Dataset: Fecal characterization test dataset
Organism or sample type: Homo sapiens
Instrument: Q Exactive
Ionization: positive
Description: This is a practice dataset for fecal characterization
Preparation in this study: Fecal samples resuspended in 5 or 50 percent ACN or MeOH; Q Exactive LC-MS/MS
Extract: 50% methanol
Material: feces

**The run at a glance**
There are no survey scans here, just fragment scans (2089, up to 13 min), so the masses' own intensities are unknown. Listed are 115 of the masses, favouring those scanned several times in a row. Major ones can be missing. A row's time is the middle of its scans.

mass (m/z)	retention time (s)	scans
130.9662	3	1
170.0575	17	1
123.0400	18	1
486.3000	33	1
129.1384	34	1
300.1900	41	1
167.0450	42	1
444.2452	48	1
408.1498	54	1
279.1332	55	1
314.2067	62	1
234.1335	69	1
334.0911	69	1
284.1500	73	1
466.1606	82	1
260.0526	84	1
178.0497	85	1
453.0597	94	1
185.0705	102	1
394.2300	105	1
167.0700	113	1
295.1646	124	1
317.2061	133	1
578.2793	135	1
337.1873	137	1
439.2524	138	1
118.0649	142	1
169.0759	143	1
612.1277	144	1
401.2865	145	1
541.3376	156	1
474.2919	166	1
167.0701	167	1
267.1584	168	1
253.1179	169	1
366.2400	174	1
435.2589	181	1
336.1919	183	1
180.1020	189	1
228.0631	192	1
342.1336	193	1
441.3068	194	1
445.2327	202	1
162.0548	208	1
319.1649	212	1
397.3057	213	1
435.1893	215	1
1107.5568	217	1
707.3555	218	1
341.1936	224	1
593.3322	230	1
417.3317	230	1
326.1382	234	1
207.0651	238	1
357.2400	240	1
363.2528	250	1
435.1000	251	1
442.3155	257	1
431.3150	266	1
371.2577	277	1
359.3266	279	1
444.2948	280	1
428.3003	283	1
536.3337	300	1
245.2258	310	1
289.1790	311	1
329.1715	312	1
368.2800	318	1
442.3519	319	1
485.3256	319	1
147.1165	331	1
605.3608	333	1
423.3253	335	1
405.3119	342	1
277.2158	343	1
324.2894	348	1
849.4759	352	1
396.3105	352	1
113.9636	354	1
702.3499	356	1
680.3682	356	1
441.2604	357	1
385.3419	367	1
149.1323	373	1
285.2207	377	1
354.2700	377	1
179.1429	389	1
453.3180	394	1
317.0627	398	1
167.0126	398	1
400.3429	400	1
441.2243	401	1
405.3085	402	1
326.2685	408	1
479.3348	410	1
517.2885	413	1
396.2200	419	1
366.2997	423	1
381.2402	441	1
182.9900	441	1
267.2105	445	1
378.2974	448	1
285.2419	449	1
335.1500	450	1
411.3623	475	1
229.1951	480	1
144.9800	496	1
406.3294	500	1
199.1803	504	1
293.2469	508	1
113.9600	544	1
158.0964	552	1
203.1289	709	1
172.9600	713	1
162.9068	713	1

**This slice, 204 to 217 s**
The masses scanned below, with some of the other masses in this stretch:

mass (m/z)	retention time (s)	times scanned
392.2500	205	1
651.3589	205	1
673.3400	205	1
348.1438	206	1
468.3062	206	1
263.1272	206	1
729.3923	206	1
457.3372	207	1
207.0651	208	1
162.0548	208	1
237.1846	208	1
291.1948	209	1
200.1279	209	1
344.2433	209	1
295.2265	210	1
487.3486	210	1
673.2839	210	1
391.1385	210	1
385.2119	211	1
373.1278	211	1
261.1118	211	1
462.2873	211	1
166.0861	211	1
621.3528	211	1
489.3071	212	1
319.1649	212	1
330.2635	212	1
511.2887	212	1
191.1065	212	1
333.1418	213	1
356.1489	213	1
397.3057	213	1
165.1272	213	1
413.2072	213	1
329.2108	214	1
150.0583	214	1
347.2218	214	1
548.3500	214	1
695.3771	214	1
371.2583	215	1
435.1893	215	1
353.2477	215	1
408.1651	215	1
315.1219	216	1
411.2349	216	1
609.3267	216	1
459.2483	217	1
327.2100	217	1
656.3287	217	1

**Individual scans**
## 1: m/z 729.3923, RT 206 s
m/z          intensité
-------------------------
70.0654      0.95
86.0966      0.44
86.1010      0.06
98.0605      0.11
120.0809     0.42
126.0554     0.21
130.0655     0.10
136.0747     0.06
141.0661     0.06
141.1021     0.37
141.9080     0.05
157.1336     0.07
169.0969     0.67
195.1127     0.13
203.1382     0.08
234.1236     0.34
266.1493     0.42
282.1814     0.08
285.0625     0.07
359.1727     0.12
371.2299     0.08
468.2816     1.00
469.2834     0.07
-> C35H53N8O9+; most likely C35H52N8O9 as [M+H]+. No structure assigned. Confidence 0.91.
Annotated peaks:
m/z 70.0654 C4H8N+
m/z 86.0966 C5H12N+
m/z 98.0605 C5H8NO+
m/z 120.0809 C8H10N+
m/z 126.0554 C6H8NO2+
m/z 130.0655 C9H8N+
m/z 141.0661 C6H9N2O2+
m/z 141.1021 C7H13N2O+
m/z 157.1336 C8H17N2O+
m/z 169.0969 C8H13N2O2+
m/z 195.1127 C10H15N2O2+
m/z 203.1382 C9H19N2O3+
m/z 234.1236 C12H16N3O2+
m/z 266.1493 C13H20N3O3+
m/z 282.1814 C14H24N3O3+
m/z 468.2816 C22H38N5O6+
Ranked candidates for C35H52N8O9 [M+H]+:
CC(C)CC(NC(=O)C(C)NC(=O)C1CCCN1C(=O)C1CCCN1C(=O)C(Cc1ccccc1)NC(=O)C(N)CC(N)=O)C(=O)NC(C)C(=O)O (in silico) (19%)
something else (81%)

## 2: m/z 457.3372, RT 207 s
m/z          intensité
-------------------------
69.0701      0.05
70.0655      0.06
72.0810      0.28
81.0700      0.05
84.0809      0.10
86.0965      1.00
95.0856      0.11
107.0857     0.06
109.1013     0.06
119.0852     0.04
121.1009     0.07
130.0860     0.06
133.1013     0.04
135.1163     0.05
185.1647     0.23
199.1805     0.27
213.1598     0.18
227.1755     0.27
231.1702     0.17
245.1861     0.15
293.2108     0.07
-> C23H45N4O5+; most likely C23H44N4O5 as [M+H]+. No structure assigned. Confidence 0.96.
Annotated peaks:
m/z 69.0701 C5H9+
m/z 70.0655 C4H8N+
m/z 72.0810 C4H10N+
m/z 81.0700 C6H9+
m/z 84.0809 C5H10N+
m/z 86.0965 C5H12N+
m/z 95.0856 C7H11+
m/z 107.0857 C8H11+
m/z 109.1013 C8H13+
m/z 119.0852 C9H11+
m/z 121.1009 C9H13+
m/z 130.0860 C6H12NO2+
m/z 133.1013 C10H13+
m/z 135.1163 C10H15+
m/z 185.1647 C10H21N2O+
m/z 199.1805 C11H23N2O+
m/z 213.1598 C11H21N2O2+
m/z 227.1755 C12H23N2O2+
m/z 231.1702 C11H23N2O3+
m/z 245.1861 C12H25N2O3+
m/z 293.2108 C18H29O3+

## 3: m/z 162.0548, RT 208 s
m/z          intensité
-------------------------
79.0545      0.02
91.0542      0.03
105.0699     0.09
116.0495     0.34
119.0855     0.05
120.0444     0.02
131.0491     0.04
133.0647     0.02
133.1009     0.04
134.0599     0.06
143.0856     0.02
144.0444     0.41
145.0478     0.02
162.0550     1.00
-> Composition C9H8NO2+; not identified further. Possibly formed in the source. Confidence 1.00.
Annotated peaks:
m/z 79.0545 C6H7+ (loss of C3HNO2)
m/z 91.0542 C7H7+ (loss of C2HNO2)
m/z 116.0495 C8H6N+ (loss of CH2O2)
m/z 120.0444 C7H6NO+ (loss of C2H2O)
m/z 134.0599 C8H8NO+ (loss of CO)
m/z 144.0444 C9H6NO+ (loss of H2O)
m/z 162.0550 C9H8NO2+ precursor

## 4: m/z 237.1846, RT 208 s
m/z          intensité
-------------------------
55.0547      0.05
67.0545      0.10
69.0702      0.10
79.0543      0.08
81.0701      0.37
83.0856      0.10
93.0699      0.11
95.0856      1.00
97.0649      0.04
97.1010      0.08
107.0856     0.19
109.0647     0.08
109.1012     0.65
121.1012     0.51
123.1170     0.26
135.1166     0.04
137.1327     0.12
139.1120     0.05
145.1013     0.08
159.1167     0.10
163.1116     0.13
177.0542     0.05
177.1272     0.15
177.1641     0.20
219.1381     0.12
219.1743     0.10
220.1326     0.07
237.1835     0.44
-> C15H25O2+; most likely C15H24O2 as [M+H]+. No structure assigned. Confidence 0.85.
Annotated peaks:
m/z 55.0547 C4H7+
m/z 67.0545 C5H7+
m/z 69.0702 C5H9+
m/z 79.0543 C6H7+
m/z 81.0701 C6H9+
m/z 83.0856 C6H11+
m/z 93.0699 C7H9+
m/z 95.0856 C7H11+
m/z 97.0649 C6H9O+
m/z 97.1010 C7H13+
m/z 107.0856 C8H11+
m/z 109.0647 C7H9O+
m/z 109.1012 C8H13+
m/z 121.1012 C9H13+
m/z 123.1170 C9H15+
m/z 135.1166 C10H15+
m/z 137.1327 C10H17+
m/z 139.1120 C9H15O+ (loss of C6H10O)
m/z 159.1167 C12H15+
m/z 163.1116 C11H15O+ (loss of C4H10O)
m/z 177.1272 C12H17O+ (loss of C3H8O)
m/z 177.1641 C13H21+ (loss of C2H4O2)
m/z 219.1743 C15H23O+ (loss of H2O)
m/z 237.1835 C15H25O2+ precursor

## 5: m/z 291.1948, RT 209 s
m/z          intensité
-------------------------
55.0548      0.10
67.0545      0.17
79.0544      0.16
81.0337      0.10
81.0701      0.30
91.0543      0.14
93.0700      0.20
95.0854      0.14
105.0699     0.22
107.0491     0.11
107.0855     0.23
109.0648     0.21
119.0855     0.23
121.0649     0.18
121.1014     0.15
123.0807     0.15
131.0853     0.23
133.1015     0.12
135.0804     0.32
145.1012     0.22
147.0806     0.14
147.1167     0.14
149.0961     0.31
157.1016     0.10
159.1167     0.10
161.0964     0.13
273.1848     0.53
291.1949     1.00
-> Composition C18H27O3+; not identified further. Confidence 1.00.
Annotated peaks:
m/z 55.0548 C4H7+
m/z 67.0545 C5H7+
m/z 79.0544 C6H7+
m/z 81.0337 C5H5O+
m/z 81.0701 C6H9+
m/z 91.0543 C7H7+
m/z 93.0700 C7H9+
m/z 95.0854 C7H11+
m/z 105.0699 C8H9+
m/z 107.0491 C7H7O+
m/z 107.0855 C8H11+
m/z 109.0648 C7H9O+
m/z 119.0855 C9H11+
m/z 121.0649 C8H9O+
m/z 121.1014 C9H13+
m/z 123.0807 C8H11O+
m/z 131.0853 C10H11+
m/z 133.1015 C10H13+
m/z 135.0804 C9H11O+
m/z 145.1012 C11H13+
m/z 147.0806 C10H11O+
m/z 147.1167 C11H15+
m/z 149.0961 C10H13O+
m/z 157.1016 C12H13+
m/z 159.1167 C12H15+
m/z 161.0964 C11H13O+
m/z 273.1848 C18H25O2+ (loss of H2O)
m/z 291.1949 C18H27O3+ precursor

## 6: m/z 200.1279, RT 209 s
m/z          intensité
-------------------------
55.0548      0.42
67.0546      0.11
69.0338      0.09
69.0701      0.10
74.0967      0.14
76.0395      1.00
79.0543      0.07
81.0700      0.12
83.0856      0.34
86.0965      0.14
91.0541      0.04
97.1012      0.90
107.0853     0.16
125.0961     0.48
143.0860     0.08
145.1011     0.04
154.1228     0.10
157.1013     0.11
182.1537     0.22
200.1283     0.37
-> Composition C10H18NO3+; not identified further. Confidence 1.00.
Annotated peaks:
m/z 55.0548 C4H7+
m/z 67.0546 C5H7+
m/z 69.0338 C4H5O+
m/z 69.0701 C5H9+
m/z 74.0967 C4H12N+
m/z 76.0395 C2H6NO2+
m/z 79.0543 C6H7+
m/z 81.0700 C6H9+
m/z 83.0856 C6H11+
m/z 86.0965 C5H12N+
m/z 91.0541 C7H7+
m/z 97.1012 C7H13+
m/z 107.0853 C8H11+ (loss of C2H7NO3)
m/z 125.0961 C8H13O+ (loss of C2H5NO2)
m/z 154.1228 C9H16NO+ (loss of CH2O2)
m/z 200.1283 C10H18NO3+ precursor

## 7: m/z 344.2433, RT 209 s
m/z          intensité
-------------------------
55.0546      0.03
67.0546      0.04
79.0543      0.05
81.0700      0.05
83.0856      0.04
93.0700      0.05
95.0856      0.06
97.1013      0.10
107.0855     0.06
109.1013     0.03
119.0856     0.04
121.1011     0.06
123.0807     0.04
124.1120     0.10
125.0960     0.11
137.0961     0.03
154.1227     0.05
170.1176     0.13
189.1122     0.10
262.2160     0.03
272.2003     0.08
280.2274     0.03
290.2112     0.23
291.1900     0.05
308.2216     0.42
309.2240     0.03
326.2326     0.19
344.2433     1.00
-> Composition C18H34NO5+; not identified further. Confidence 0.99.
Annotated peaks:
m/z 55.0546 C4H7+
m/z 67.0546 C5H7+
m/z 79.0543 C6H7+
m/z 81.0700 C6H9+
m/z 83.0856 C6H11+
m/z 93.0700 C7H9+
m/z 95.0856 C7H11+
m/z 97.1013 C7H13+
m/z 107.0855 C8H11+
m/z 109.1013 C8H13+
m/z 119.0856 C9H11+
m/z 121.1011 C9H13+
m/z 123.0807 C8H11O+
m/z 124.1120 C8H14N+
m/z 125.0960 C8H13O+
m/z 137.0961 C9H13O+
m/z 154.1227 C9H16NO+
m/z 170.1176 C9H16NO2+
m/z 189.1122 C9H17O4+
m/z 262.2160 C17H28NO+
m/z 272.2003 C18H26NO+
m/z 280.2274 C17H30NO2+ (loss of CH2O2 + H2O)
m/z 290.2112 C18H28NO2+ (loss of 3 H2O)
m/z 308.2216 C18H30NO3+ (loss of 2 H2O)
m/z 326.2326 C18H32NO4+ (loss of H2O)
m/z 344.2433 C18H34NO5+ precursor

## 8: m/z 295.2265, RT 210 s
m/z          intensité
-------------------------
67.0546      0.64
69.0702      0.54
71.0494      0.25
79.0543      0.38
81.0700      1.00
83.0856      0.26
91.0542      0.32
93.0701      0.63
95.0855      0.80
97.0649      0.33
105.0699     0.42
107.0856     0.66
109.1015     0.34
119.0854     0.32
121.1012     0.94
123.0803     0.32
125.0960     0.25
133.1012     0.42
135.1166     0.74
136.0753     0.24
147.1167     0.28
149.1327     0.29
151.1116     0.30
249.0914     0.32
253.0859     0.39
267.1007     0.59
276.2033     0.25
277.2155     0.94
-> Precursor loses H2O to 277.2155. Fragments with one fitting formula: 151.1116 C10H15O+, 149.1327 C11H17+, 147.1167 C11H15+, 135.1166 C10H15+, 133.1012 C10H13+, 125.0960 C8H13O+, 123.0803 C8H11O+, 121.1012 C9H13+, 119.0854 C9H11+, 109.1015 C8H13+, 107.0856 C8H11+, 105.0699 C8H9+, 97.0649 C6H9O+, 95.0855 C7H11+, 93.0701 C7H9+, 91.0542 C7H7+, 83.0856 C6H11+, 81.0700 C6H9+, 79.0543 C6H7+, 71.0494 C4H7O+, 69.0702 C5H9+, 67.0546 C5H7+. No formula scored well. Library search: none.

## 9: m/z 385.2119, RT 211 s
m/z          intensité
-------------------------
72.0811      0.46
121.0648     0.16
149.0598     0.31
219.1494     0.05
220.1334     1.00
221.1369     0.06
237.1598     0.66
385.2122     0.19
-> Composition C22H29N2O4+; not identified further. Confidence 0.98.
Annotated peaks:
m/z 72.0811 C4H10N+
m/z 121.0648 C8H9O+
m/z 149.0598 C9H9O2+
m/z 219.1494 C13H19N2O+
m/z 220.1334 C13H18NO2+
m/z 237.1598 C13H21N2O2+
m/z 385.2122 C22H29N2O4+ precursor

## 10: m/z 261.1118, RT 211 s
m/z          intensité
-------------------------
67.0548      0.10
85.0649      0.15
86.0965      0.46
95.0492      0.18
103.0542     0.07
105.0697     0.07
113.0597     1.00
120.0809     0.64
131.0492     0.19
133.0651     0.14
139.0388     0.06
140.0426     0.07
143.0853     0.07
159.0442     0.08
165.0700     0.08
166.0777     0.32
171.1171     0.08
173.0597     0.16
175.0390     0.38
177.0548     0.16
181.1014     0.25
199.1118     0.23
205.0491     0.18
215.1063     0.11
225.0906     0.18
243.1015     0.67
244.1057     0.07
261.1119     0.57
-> Precursor loses H2O to 243.1015, 2 H2O to 225.0906, CH2O2 to 215.1063, C4H8 to 205.0491. Fragments with one fitting formula: 171.1171 C13H15+, 143.0853 C11H11+, 139.0388 C7H7O3+, 120.0809 C8H10N+, 113.0597 C6H9O2+, 105.0697 C8H9+, 103.0542 C8H7+, 95.0492 C6H7O+, 86.0965 C5H12N+, 85.0649 C5H9O+, 67.0548 C5H7+. No formula scored well. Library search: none.

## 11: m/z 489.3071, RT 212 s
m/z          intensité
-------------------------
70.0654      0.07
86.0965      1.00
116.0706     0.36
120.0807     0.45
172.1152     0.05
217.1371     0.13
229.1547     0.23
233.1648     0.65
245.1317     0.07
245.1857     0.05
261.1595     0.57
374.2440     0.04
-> C26H41N4O5+; most likely C26H40N4O5 as [M+H]+. No structure assigned. Confidence 0.98.
Annotated peaks:
m/z 70.0654 C4H8N+
m/z 86.0965 C5H12N+
m/z 116.0706 C5H10NO2+
m/z 120.0807 C8H10N+
m/z 229.1547 C11H21N2O3+
m/z 233.1648 C14H21N2O+
m/z 245.1317 C19H17+
m/z 245.1857 C12H25N2O3+
m/z 261.1595 C15H21N2O2+
m/z 374.2440 C21H32N3O3+
Ranked candidates for C26H40N4O5 [M+H]+:
CCC(C)C(N)C(=O)NC(Cc1ccccc1)C(=O)NC(C(=O)N1CCCC1C(=O)O)C(C)CC (in silico) (9%)
CCC(C)C(N)C(=O)NC(Cc1ccccc1)C(=O)NC(CC(C)C)C(=O)N1CCCC1C(=O)O (in silico) (3%)
CCC(C)C(NC(=O)C(Cc1ccccc1)NC(=O)C(N)CC(C)C)C(=O)N1CCCC1C(=O)O (in silico) (3%)
something else (85%)

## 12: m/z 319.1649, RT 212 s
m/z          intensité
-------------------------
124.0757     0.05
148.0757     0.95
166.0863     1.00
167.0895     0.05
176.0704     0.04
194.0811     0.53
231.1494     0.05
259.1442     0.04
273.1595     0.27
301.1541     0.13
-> Composition C17H23N2O4+; not identified further. Confidence 1.00.
Annotated peaks:
m/z 124.0757 C7H10NO+
m/z 148.0757 C9H10NO+
m/z 166.0863 C9H12NO2+
m/z 176.0704 C10H10NO2+
m/z 194.0811 C10H12NO3+
m/z 231.1494 C14H19N2O+ (loss of C3H4O3)
m/z 259.1442 C15H19N2O2+ (loss of C2H4O2)
m/z 273.1595 C16H21N2O2+ (loss of CH2O2)
m/z 301.1541 C17H21N2O3+ (loss of H2O)

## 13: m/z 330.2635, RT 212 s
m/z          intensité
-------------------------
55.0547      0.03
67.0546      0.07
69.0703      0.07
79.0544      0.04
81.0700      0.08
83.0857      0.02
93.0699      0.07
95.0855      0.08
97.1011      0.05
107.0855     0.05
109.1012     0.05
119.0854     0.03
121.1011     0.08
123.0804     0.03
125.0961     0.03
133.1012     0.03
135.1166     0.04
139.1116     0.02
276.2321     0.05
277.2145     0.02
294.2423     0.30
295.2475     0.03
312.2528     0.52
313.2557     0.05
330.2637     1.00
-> C18H36NO4+; most likely C18H35NO4 as [M+H]+. No structure assigned. Confidence 0.81.
Annotated peaks:
m/z 55.0547 C4H7+
m/z 67.0546 C5H7+
m/z 69.0703 C5H9+
m/z 79.0544 C6H7+
m/z 81.0700 C6H9+
m/z 83.0857 C6H11+
m/z 93.0699 C7H9+
m/z 95.0855 C7H11+
m/z 97.1011 C7H13+
m/z 107.0855 C8H11+
m/z 109.1012 C8H13+
m/z 119.0854 C9H11+
m/z 121.1011 C9H13+
m/z 123.0804 C8H11O+
m/z 125.0961 C8H13O+
m/z 133.1012 C10H13+
m/z 135.1166 C10H15+
m/z 139.1116 C9H15O+
m/z 276.2321 C18H30NO+ (loss of 3 H2O)
m/z 294.2423 C18H32NO2+ (loss of 2 H2O)
m/z 312.2528 C18H34NO3+ (loss of H2O)
m/z 330.2637 C18H36NO4+ precursor

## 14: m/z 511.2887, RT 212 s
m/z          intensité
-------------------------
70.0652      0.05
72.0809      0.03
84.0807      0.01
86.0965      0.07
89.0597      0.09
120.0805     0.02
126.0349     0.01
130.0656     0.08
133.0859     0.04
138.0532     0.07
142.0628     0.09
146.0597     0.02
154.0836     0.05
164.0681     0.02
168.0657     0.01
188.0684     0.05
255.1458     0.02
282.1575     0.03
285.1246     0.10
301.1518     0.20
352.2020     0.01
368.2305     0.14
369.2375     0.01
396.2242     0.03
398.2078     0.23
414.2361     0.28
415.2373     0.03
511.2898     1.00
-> Appears at about the same time as scan 11, and the two masses fit one molecule, C26H40N4O5, as [M+H]+ there and [M+Na]+ here. That would make the ion C26H40N4NaO5+.
Annotated peaks:
m/z 70.0652 C4H8N+
m/z 72.0809 C4H10N+
m/z 84.0807 C5H10N+
m/z 86.0965 C5H12N+
m/z 120.0805 C8H10N+
m/z 130.0656 C9H8N+
m/z 138.0532 C5H9NNaO2+
m/z 142.0628 C8H9NNa+
m/z 146.0597 C9H8NO+
m/z 154.0836 C6H13NNaO2+
m/z 164.0681 C7H11NNaO2+
m/z 168.0657 C8H10NO3+
m/z 188.0684 C9H11NNaO2+
m/z 282.1575 C15H21N3NaO+
m/z 301.1518 C15H22N2NaO3+
m/z 352.2020 C21H26N3O2+
m/z 368.2305 C20H31N3NaO2+
m/z 369.2375 C19H33N2O5+
m/z 396.2242 C21H31N3NaO3+
m/z 414.2361 C21H33N3NaO4+ (loss of C5H7NO)
m/z 511.2898 C26H40N4NaO5+ precursor

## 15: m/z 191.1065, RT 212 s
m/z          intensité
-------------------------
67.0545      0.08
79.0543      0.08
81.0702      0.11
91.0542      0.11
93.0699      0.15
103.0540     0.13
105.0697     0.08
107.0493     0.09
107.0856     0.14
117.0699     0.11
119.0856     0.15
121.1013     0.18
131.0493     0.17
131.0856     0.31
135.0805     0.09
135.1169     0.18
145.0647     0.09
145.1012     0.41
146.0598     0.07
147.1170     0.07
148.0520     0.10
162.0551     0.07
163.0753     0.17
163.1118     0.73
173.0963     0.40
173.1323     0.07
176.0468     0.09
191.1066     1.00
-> Composition C12H15O2+; not identified further. Confidence 1.00.
Annotated peaks:
m/z 67.0545 C5H7+
m/z 79.0543 C6H7+
m/z 81.0702 C6H9+
m/z 91.0542 C7H7+
m/z 93.0699 C7H9+ (loss of C5H6O2)
m/z 103.0540 C8H7+ (loss of C4H8O2)
m/z 105.0697 C8H9+ (loss of C4H6O2)
m/z 107.0493 C7H7O+ (loss of C5H8O)
m/z 107.0856 C8H11+ (loss of C4H4O2)
m/z 117.0699 C9H9+ (loss of C3H6O2)
m/z 119.0856 C9H11+ (loss of C3H4O2)
m/z 121.1013 C9H13+ (loss of C3H2O2)
m/z 131.0493 C9H7O+ (loss of C3H8O)
m/z 131.0856 C10H11+ (loss of C2H4O2)
m/z 135.0805 C9H11O+ (loss of C3H4O)
m/z 135.1169 C10H15+ (loss of C2O2)
m/z 145.0647 C10H9O+ (loss of C2H6O)
m/z 145.1012 C11H13+ (loss of CH2O2)
m/z 147.1170 C11H15+ (loss of CO2)
m/z 148.0520 C9H8O2+•
m/z 163.0753 C10H11O2+ (loss of C2H4)
m/z 163.1118 C11H15O+ (loss of CO)
m/z 173.0963 C12H13O+ (loss of H2O)
m/z 191.1066 C12H15O2+ precursor
Ranked candidates:
CCC=Cc1oc(O)c2c1CCC=C2 as [M+H]+ (9%)
O=C1CC2CCC(=O)C2CC=CCCO1 as [M+H-H2O]+ (5%)
O=C(O)CCCCCCC1=CC=CC1=O as [M+H-H2O]+ (in silico) (4%)
something else (82%)

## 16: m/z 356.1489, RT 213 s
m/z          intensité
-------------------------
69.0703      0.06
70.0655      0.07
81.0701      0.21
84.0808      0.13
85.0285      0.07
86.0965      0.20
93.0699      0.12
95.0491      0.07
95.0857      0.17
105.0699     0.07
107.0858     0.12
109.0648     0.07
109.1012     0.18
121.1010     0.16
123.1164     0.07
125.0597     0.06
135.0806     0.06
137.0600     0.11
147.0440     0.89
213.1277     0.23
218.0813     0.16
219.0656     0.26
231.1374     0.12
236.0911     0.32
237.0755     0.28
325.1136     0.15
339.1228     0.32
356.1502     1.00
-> Composition C20H22NO5+; not identified further. Confidence 0.92.
Annotated peaks:
m/z 69.0703 C5H9+
m/z 70.0655 C4H8N+
m/z 81.0701 C6H9+
m/z 84.0808 C5H10N+
m/z 85.0285 C4H5O2+
m/z 86.0965 C5H12N+
m/z 93.0699 C7H9+
m/z 95.0491 C6H7O+
m/z 95.0857 C7H11+
m/z 105.0699 C8H9+
m/z 107.0858 C8H11+
m/z 109.0648 C7H9O+
m/z 109.1012 C8H13+
m/z 121.1010 C9H13+
m/z 123.1164 C9H15+
m/z 125.0597 C7H9O2+
m/z 135.0806 C9H11O+
m/z 137.0600 C8H9O2+
m/z 147.0440 C9H7O2+
m/z 213.1277 C15H17O+
m/z 218.0813 C12H12NO3+
m/z 219.0656 C12H11O4+
m/z 231.1374 C15H19O2+
m/z 236.0911 C12H14NO4+
m/z 237.0755 C12H13O5+
m/z 339.1228 C20H19O5+ (loss of NH3)
m/z 356.1502 C20H22NO5+ precursor

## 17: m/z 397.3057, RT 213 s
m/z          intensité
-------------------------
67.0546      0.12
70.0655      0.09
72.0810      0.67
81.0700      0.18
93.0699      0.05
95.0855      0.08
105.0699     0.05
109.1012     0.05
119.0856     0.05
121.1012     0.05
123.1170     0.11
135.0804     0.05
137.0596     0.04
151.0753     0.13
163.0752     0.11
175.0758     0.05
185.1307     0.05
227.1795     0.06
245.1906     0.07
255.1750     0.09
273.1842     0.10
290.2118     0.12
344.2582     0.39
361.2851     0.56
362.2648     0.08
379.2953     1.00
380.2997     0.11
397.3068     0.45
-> C22H41N2O4+; most likely C22H40N2O4 as [M+H]+. No structure assigned. Confidence 0.95.
Annotated peaks:
m/z 67.0546 C5H7+
m/z 70.0655 C4H8N+
m/z 72.0810 C4H10N+
m/z 81.0700 C6H9+
m/z 93.0699 C7H9+
m/z 95.0855 C7H11+
m/z 105.0699 C8H9+
m/z 109.1012 C8H13+
m/z 119.0856 C9H11+
m/z 121.1012 C9H13+
m/z 123.1170 C9H15+
m/z 135.0804 C9H11O+
m/z 137.0596 C8H9O2+
m/z 151.0753 C9H11O2+
m/z 163.0752 C10H11O2+
m/z 175.0758 C11H11O2+
m/z 344.2582 C22H34NO2+ (loss of 2 H2O + NH3)
m/z 361.2851 C22H37N2O2+ (loss of 2 H2O)
m/z 379.2953 C22H39N2O3+ (loss of H2O)
m/z 397.3068 C22H41N2O4+ precursor

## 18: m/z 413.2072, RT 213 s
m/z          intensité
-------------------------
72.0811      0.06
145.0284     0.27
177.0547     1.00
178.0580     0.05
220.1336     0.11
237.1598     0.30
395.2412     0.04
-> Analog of Diferuloyl putrescine (COc1cc(C=CC(=O)NCCCCNC(=O)C=Cc2ccc(O)c(OC)c2)ccc1O); mass difference -27.9949, -CO. Formula C23H28N2O5, [M+H]+. Treat the relationship as a lead only.
Annotated peaks:
m/z 145.0284 C9H5O2+
m/z 177.0547 C10H9O3+
m/z 220.1336 C13H18NO2+
m/z 237.1598 C13H21N2O2+

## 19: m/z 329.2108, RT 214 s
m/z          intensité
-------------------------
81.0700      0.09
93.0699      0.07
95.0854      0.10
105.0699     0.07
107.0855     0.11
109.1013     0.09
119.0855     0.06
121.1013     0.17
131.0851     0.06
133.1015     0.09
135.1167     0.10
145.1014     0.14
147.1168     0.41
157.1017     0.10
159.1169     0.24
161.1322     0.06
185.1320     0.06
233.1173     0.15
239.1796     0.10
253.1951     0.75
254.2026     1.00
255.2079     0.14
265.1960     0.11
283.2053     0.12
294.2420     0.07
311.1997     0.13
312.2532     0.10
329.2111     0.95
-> Composition C21H29O3+; not identified further. Confidence 1.00.
Annotated peaks:
m/z 81.0700 C6H9+
m/z 93.0699 C7H9+
m/z 95.0854 C7H11+
m/z 105.0699 C8H9+
m/z 107.0855 C8H11+
m/z 109.1013 C8H13+
m/z 119.0855 C9H11+
m/z 121.1013 C9H13+
m/z 131.0851 C10H11+
m/z 133.1015 C10H13+
m/z 135.1167 C10H15+
m/z 145.1014 C11H13+
m/z 147.1168 C11H15+
m/z 157.1017 C12H13+
m/z 159.1169 C12H15+
m/z 161.1322 C12H17+
m/z 185.1320 C14H17+
m/z 233.1173 C14H17O3+ (loss of C7H12)
m/z 239.1796 C18H23+ (loss of C3H6O3)
m/z 253.1951 C19H25+ (loss of C2H4O3)
m/z 254.2026 C19H26+•
m/z 265.1960 C20H25+ (loss of CH2O2 + H2O)
m/z 283.2053 C20H27O+ (loss of CH2O2)
m/z 311.1997 C21H27O2+ (loss of H2O)
m/z 329.2111 C21H29O3+ precursor

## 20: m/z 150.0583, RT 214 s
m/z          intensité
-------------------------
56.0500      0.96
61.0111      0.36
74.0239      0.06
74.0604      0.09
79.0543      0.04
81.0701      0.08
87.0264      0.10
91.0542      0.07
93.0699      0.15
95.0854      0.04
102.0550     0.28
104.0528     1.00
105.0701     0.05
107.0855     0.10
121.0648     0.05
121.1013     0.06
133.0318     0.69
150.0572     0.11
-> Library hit: Methionine; C5H11NO2S; [M+H]+; NC(CCSC)C(=O)O.
Annotated peaks:
m/z 56.0500 C3H6N+ (loss of C2H6O2S)
m/z 61.0111 C2H5S+ (loss of C3H7NO2)
m/z 74.0239 C2H4NO2+ (loss of C3H8S)
m/z 74.0604 C3H8NO+ (loss of C2H4OS)
m/z 87.0264 C4H7S+ (loss of CH5NO2)
m/z 102.0550 C4H8NO2+ (loss of CH4S)
m/z 104.0528 C4H10NS+ (loss of CH2O2)
m/z 133.0318 C5H9O2S+ (loss of NH3)
m/z 150.0572 C5H12NO2S+ precursor

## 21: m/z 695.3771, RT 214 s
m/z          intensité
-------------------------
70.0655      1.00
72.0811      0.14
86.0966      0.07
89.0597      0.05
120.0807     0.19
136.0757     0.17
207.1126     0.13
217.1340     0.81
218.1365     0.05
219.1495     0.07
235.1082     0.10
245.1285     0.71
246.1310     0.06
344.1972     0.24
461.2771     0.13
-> C36H51N6O8+; most likely C36H50N6O8 as [M+H]+. No structure assigned. Confidence 0.98.
Annotated peaks:
m/z 70.0655 C4H8N+
m/z 72.0811 C4H10N+
m/z 86.0966 C5H12N+
m/z 120.0807 C8H10N+
m/z 136.0757 C8H10NO+
m/z 207.1126 C11H15N2O2+
m/z 217.1340 C13H17N2O+
m/z 219.1495 C13H19N2O+
m/z 235.1082 C12H15N2O3+
m/z 245.1285 C14H17N2O2+
m/z 344.1972 C19H26N3O3+
Ranked candidates for C36H50N6O8 [M+H]+:
CC(NC(=O)C(N)Cc1ccc(O)cc1)C(=O)N1CCCC1C(=O)NC(Cc1ccccc1)C(=O)NC(C(=O)NC(C(=O)O)C(C)C)C(C)C (in silico) (23%)
something else (77%)

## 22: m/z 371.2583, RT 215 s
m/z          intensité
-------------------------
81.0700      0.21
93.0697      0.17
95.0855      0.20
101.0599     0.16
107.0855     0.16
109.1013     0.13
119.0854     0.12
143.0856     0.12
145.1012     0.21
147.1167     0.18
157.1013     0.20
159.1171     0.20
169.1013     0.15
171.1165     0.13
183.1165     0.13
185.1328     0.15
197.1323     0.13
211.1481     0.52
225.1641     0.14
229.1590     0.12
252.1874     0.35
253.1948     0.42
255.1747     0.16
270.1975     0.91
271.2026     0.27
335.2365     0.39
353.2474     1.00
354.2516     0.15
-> Level 3: related to the [M+H-2H2O]+ ion of 3a,4b,7a-trihydroxy-5b-cholanoic acid, CC(CCC(=O)O)C1CCC2C3C(O)CC4C(O)C(O)CCC4(C)C3CCC12C, with -H2 (-2.0157 Da). Ion formula C24H35O3+. The scaffold is a hypothesis.
Annotated peaks:
m/z 93.0697 C7H9+
m/z 95.0855 C7H11+
m/z 107.0855 C8H11+
m/z 109.1013 C8H13+
m/z 119.0854 C9H11+
m/z 143.0856 C11H11+
m/z 145.1012 C11H13+
m/z 147.1167 C11H15+
m/z 157.1013 C12H13+
m/z 159.1171 C12H15+
m/z 169.1013 C13H13+
m/z 171.1165 C13H15+
m/z 183.1165 C14H15+
m/z 185.1328 C14H17+
m/z 197.1323 C15H17+
m/z 211.1481 C16H19+
m/z 225.1641 C17H21+
m/z 229.1590 C16H21O+
m/z 252.1874 C19H24+•
m/z 253.1948 C19H25+
m/z 335.2365 C24H31O+ (loss of 2 H2O)
m/z 353.2474 C24H33O2+ (loss of H2O)

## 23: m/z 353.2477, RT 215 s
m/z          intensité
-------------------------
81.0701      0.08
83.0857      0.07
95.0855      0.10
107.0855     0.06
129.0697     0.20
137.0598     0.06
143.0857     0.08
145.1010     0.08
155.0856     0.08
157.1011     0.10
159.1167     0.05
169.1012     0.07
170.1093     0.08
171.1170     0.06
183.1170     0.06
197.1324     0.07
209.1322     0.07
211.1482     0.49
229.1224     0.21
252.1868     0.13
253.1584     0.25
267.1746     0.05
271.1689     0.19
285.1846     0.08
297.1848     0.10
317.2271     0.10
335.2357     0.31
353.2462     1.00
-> Composition C24H33O2+; not identified further. Confidence 0.94. Class: Steroids and steroid derivatives.
Annotated peaks:
m/z 81.0701 C6H9+
m/z 83.0857 C6H11+
m/z 95.0855 C7H11+
m/z 107.0855 C8H11+
m/z 129.0697 C10H9+
m/z 137.0598 C8H9O2+
m/z 143.0857 C11H11+
m/z 145.1010 C11H13+
m/z 155.0856 C12H11+
m/z 157.1011 C12H13+
m/z 159.1167 C12H15+
m/z 169.1012 C13H13+
m/z 170.1093 C13H14+•
m/z 171.1170 C13H15+
m/z 183.1170 C14H15+
m/z 197.1324 C15H17+
m/z 209.1322 C16H17+
m/z 211.1482 C16H19+
m/z 229.1224 C15H17O2+
m/z 252.1868 C19H24+•
m/z 253.1584 C18H21O+
m/z 267.1746 C19H23O+ (loss of C5H10O)
m/z 271.1689 C18H23O2+ (loss of C6H10)
m/z 285.1846 C19H25O2+ (loss of C5H8)
m/z 297.1848 C20H25O2+ (loss of C4H8)
m/z 317.2271 C24H29+ (loss of 2 H2O)
m/z 335.2357 C24H31O+ (loss of H2O)
m/z 353.2462 C24H33O2+ precursor

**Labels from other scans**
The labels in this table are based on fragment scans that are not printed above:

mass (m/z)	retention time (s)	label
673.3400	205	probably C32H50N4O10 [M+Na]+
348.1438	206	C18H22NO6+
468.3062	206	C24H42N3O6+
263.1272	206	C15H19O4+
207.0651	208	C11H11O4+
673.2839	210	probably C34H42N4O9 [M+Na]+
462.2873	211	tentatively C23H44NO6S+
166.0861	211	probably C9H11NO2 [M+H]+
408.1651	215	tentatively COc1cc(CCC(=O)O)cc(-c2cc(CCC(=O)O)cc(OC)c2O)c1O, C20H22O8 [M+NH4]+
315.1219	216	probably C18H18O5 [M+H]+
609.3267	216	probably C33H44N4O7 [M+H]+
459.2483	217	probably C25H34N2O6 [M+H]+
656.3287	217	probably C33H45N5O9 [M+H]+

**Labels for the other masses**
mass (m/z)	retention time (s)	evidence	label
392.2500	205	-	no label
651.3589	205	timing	probably [M+H]+ of the molecule that gives 673.3400 (C32H50N4O10)
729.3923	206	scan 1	probably C35H52N8O9 [M+H]+
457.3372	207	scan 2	probably C23H44N4O5 [M+H]+
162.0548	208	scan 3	C9H8NO2+
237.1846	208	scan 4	probably C15H24O2 [M+H]+
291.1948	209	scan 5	C18H27O3+
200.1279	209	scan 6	C10H18NO3+
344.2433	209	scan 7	C18H34NO5+
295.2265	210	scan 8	no label
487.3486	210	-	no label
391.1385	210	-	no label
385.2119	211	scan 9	C22H29N2O4+
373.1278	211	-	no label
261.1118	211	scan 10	no label
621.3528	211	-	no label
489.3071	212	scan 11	probably C26H40N4O5 [M+H]+
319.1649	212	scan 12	C17H23N2O4+
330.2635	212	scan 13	probably C18H35NO4 [M+H]+
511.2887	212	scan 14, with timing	probably [M+Na]+ of the molecule that gives 489.3071 (C26H40N4O5)
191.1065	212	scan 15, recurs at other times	C12H15O2+ (perhaps background, or a peak's tail)
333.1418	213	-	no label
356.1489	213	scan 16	C20H22NO5+
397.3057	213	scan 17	probably C22H40N2O4 [M+H]+
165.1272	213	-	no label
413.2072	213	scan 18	probably C23H28N2O5 [M+H]+
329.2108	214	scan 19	C21H29O3+
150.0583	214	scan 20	putatively Methionine, C5H11NO2S [M+H]+
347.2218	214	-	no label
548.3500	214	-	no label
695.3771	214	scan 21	probably C36H50N6O8 [M+H]+
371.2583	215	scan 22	C24H35O3+
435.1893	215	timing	probably [M+Na]+ of the molecule that gives 413.2072 (C23H28N2O5)
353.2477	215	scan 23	C24H33O2+
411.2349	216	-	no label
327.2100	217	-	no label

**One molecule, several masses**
- At 205 s, 2 masses probably come from one molecule, C32H50N4O10: 673.3400 [M+Na]+ and 651.3589 [M+H]+.
- At 212 s, 2 masses probably come from one molecule, C26H40N4O5: 489.3071 [M+H]+ and 511.2887 [M+Na]+.
- At 213 s, 2 masses probably come from one molecule, C23H28N2O5: 413.2072 [M+H]+ and 435.1893 [M+Na]+.